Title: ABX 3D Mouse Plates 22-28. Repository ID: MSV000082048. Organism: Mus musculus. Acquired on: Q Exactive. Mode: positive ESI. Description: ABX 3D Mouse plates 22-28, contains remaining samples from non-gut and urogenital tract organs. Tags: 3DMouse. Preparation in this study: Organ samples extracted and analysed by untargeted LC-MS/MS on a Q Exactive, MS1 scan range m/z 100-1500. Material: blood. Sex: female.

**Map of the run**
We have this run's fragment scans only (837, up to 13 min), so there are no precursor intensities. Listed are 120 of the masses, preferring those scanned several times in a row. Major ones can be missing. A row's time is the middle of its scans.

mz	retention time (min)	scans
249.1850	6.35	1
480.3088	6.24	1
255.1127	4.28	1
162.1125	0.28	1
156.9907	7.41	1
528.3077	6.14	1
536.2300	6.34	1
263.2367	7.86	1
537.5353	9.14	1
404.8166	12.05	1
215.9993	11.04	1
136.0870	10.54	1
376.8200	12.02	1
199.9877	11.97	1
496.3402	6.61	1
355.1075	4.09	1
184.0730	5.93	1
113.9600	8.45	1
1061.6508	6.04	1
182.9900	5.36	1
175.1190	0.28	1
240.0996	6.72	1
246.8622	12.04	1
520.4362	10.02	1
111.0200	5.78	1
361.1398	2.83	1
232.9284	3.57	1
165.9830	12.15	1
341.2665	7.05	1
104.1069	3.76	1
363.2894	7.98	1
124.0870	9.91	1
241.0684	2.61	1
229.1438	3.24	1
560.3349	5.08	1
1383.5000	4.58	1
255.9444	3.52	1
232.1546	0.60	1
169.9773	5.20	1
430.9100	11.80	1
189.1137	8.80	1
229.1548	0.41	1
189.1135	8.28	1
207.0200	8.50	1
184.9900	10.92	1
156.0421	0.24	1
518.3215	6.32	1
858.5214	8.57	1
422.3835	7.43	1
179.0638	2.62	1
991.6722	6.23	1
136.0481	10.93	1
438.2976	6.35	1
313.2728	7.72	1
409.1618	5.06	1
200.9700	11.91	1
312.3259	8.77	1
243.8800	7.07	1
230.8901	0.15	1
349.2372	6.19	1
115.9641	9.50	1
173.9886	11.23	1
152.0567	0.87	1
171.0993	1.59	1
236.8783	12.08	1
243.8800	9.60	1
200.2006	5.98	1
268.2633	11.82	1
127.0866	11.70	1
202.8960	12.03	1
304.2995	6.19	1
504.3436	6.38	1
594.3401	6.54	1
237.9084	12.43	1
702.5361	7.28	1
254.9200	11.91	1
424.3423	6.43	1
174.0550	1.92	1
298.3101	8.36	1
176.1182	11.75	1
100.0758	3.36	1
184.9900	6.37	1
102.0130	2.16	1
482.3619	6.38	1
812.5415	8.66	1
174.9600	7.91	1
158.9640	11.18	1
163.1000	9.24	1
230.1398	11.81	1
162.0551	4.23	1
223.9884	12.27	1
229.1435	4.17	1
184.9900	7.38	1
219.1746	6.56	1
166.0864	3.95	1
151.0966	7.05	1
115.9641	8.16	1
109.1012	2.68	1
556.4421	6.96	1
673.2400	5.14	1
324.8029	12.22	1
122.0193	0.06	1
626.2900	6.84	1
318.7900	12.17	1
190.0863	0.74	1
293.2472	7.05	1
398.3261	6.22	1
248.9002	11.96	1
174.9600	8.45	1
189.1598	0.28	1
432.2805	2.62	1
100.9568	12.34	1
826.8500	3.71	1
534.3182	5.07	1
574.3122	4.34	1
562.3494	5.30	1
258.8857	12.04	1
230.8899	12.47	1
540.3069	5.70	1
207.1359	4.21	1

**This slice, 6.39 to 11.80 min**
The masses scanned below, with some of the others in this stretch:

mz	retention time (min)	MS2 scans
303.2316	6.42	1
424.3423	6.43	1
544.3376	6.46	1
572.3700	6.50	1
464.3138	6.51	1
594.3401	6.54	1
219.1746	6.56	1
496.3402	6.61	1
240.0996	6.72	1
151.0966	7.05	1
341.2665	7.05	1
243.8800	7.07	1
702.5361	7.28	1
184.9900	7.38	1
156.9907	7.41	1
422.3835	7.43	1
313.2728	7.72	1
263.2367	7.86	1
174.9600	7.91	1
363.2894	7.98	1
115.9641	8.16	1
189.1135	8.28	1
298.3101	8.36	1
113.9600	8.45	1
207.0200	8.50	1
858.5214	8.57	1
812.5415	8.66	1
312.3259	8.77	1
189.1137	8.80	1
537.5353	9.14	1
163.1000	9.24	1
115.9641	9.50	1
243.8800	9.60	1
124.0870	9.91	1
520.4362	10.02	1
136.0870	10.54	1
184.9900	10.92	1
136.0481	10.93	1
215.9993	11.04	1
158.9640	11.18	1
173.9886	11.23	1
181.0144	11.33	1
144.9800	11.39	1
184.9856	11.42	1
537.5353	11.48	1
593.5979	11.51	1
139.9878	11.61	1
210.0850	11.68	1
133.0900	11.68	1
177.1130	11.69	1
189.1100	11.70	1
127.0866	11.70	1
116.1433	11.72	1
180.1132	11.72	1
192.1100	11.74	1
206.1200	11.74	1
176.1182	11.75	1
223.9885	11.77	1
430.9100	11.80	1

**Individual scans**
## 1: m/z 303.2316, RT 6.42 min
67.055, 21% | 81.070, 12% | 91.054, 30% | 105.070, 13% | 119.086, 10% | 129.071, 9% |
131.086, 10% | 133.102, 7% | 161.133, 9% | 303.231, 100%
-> The ion is C20H31O2+.
Peak formulas, by exact mass: 67.055 C5H7+; 81.070 C6H9+; 91.054 C7H7+; 105.070 C8H9+; 119.086 C9H11+; 129.071 C10H9+; 131.086 C10H11+; 133.102 C10H13+; 161.133 C12H17+; 303.231 precursor

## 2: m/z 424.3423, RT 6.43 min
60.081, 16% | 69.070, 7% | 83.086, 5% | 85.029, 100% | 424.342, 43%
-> The ion is C25H46NO4+. Likely class: Fatty Acyls.
Peak formulas, by exact mass: 60.081 C3H10N+; 69.070 C5H9+; 83.086 C6H11+; 85.029 C4H5O2+; 424.342 precursor

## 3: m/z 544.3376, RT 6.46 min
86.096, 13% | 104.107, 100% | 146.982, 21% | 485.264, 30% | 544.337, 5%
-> Likely formula C26H52NO7P ([M+Na]+, ion C26H52NNaO7P+). Likely class: Glycerophospholipids.
Peak formulas, by exact mass: 86.096 C5H12N+; 104.107 C5H14NO+; 146.982 C2H5NaO4P+; 485.264 C23H43NaO7P+; 544.337 precursor

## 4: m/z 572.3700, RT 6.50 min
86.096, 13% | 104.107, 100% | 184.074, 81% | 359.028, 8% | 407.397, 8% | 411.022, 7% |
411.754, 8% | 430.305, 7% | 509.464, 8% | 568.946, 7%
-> Level 3: LPC 22:4 | C30H54NO7P | [M+H]+.
Peak formulas, by exact mass: 86.096 C5H12N+; 104.107 C5H14NO+; 184.074 C5H15NO4P+

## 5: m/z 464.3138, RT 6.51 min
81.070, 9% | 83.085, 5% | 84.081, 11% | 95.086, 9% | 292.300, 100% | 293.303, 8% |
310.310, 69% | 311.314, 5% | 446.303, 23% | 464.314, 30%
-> Likely formula C23H46NO6P ([M+H]+, ion C23H47NO6P+). Likely class: Glycerophospholipids.
Candidates for C23H46NO6P [M+H]+, with the chance of each: CCCCCC=CCC=CCCCCCCCCNCCOP(=O)(O)OCC(O)CO (in silico), p=0.13; something else, p=0.87
Peak formulas, by exact mass: 81.070 C6H9+; 83.085 C6H11+; 84.081 C5H10N+; 95.086 C7H11+; 292.300 C20H38N+; 310.310 C20H40NO+; 446.303 C23H45NO5P+; 464.314 precursor

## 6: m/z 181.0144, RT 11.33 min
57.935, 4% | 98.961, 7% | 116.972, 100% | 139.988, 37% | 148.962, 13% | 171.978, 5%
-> Reads as inorganic or metal-containing ion.

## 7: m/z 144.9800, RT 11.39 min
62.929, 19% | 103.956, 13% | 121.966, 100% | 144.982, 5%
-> Reads as inorganic or metal-containing ion. This scan alone may not settle the call.

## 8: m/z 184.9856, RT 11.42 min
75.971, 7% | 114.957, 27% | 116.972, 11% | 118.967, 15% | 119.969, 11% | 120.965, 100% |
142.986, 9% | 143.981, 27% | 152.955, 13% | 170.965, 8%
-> Reads as inorganic or metal-containing ion.

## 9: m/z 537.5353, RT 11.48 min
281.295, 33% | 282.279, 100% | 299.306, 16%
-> Likely N-[2-(hexadecanoylamino)ethyl]hexadecanamide, CCCCCCCCCCCCCCCC(=O)NCCNC(=O)CCCCCCCCCCCCCCC or a close isomer (C34H68N2O2, [M+H]+). Likely class: Fatty Acyls.
Peak formulas, by exact mass: 281.295 C18H37N2+; 282.279 C18H36NO+; 299.306 C18H39N2O+

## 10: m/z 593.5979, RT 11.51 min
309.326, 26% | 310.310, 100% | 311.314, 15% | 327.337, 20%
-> Likely CCCCCCCCCCCCCCCCCC(=O)NCCNC(=O)CCCCCCCCCCCCCCCCC or a close isomer (C38H76N2O2, [M+H]+). Likely class: Fatty Acyls.
Peak formulas, by exact mass: 309.326 C20H41N2+; 310.310 C20H40NO+; 327.337 C20H43N2O+

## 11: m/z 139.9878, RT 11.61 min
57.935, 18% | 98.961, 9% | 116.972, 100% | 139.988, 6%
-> Reads as inorganic or metal-containing ion. This scan alone may not settle the call.

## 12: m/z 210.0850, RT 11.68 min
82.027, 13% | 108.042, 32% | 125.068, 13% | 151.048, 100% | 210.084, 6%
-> Likely formula C7H13N3O3 ([M+Na]+, ion C7H13N3NaO3+).
Peak formulas, by exact mass: 82.027 C2H5NNaO+; 108.042 C4H7NNaO+; 125.068 C4H10N2NaO+; 151.048 C5H8N2NaO2+; 210.084 precursor

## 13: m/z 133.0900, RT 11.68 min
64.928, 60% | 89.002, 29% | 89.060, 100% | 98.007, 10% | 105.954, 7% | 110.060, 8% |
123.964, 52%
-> No confident formula. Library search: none.

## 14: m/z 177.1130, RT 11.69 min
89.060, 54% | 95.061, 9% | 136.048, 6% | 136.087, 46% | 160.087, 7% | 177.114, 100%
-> The ion is C8H17O4+. This scan alone may not settle the call.

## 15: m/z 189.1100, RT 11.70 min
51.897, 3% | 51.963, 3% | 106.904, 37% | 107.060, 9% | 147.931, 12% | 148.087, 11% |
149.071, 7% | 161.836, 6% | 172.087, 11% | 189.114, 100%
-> Small ions: 107.060 C6H7N2+. No confident formula. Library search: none.

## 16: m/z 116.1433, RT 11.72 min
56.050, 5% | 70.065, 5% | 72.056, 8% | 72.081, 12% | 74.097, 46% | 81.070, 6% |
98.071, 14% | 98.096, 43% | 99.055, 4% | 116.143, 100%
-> Likely formula C7H17N ([M+H]+, ion C7H18N+).

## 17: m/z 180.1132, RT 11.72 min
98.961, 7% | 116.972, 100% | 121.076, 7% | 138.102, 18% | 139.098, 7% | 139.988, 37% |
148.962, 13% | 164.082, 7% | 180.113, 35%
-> The ion is C9H14N3O+. This scan alone may not settle the call. Much of the strong signal is not assigned to this ion.

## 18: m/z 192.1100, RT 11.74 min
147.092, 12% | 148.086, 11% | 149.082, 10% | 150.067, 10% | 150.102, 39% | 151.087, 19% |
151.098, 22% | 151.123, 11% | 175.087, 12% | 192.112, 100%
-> Small ions: 150.102 C8H12N3+, 149.082 C7H9N4+. No confident formula. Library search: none.

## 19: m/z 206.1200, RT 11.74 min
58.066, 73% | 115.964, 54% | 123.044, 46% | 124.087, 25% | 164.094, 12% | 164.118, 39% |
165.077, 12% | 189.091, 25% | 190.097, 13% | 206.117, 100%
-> Small ions: 58.066 C3H8N+. No confident formula. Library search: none.

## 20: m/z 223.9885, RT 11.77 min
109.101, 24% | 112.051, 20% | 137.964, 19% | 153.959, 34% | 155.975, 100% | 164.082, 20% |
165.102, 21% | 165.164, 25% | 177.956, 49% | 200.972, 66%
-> Reads as inorganic or metal-containing ion.

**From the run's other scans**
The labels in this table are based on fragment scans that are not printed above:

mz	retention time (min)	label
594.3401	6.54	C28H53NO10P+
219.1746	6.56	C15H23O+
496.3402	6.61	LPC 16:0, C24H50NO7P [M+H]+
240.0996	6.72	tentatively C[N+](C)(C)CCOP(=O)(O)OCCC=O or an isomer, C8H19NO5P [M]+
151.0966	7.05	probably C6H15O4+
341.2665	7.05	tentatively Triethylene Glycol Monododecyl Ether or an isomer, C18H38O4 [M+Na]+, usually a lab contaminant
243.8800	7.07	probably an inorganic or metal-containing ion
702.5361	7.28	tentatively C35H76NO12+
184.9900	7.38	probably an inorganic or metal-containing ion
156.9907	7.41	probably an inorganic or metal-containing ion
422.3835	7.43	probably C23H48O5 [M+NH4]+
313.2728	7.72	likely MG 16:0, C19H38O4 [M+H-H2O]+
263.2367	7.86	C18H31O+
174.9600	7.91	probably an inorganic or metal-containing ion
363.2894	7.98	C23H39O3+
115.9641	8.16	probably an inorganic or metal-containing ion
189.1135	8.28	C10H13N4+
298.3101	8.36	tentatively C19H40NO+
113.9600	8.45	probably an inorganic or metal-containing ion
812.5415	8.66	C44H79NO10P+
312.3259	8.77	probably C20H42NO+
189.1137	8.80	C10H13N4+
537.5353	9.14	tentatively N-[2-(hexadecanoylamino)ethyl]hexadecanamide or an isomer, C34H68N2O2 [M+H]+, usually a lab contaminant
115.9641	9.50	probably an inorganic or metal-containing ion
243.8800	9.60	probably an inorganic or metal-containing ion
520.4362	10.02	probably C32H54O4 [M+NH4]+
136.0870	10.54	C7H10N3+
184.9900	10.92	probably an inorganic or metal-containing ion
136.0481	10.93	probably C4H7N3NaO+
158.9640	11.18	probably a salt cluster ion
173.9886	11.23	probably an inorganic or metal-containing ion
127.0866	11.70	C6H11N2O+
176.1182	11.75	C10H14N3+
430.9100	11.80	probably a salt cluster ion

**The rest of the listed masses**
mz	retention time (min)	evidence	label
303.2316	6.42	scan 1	C20H31O2+
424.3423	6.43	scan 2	C25H46NO4+
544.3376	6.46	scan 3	probably C26H52NO7P [M+Na]+
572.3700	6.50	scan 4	LPC 22:4, C30H54NO7P [M+H]+
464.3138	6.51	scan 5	probably C23H46NO6P [M+H]+
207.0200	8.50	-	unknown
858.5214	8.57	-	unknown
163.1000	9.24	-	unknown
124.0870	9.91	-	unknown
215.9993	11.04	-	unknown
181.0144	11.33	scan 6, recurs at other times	probably an inorganic or metal-containing ion (perhaps background, or a peak's tail)
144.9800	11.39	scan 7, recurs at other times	probably an inorganic or metal-containing ion (perhaps background, or a peak's tail)
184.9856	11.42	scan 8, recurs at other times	probably an inorganic or metal-containing ion (perhaps background, or a peak's tail)
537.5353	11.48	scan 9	likely N-[2-(hexadecanoylamino)ethyl]hexadecanamide or an isomer, C34H68N2O2 [M+H]+, usually a lab contaminant
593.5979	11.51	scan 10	likely CCCCCCCCCCCCCCCCCC(=O)NCCNC(=O)CCCCCCCCCCCCCCCCC or an isomer, C38H76N2O2 [M+H]+, usually a lab contaminant
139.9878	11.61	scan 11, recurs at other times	probably an inorganic or metal-containing ion (perhaps background, or a peak's tail)
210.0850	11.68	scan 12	probably C7H13N3O3 [M+Na]+
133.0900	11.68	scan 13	unknown
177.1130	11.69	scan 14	probably C8H17O4+
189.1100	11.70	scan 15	unknown
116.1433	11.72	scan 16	probably C7H17N [M+H]+
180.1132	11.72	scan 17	probably C9H14N3O+ (the spectrum may be mixed)
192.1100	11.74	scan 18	unknown
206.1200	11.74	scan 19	unknown
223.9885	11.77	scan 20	probably an inorganic or metal-containing ion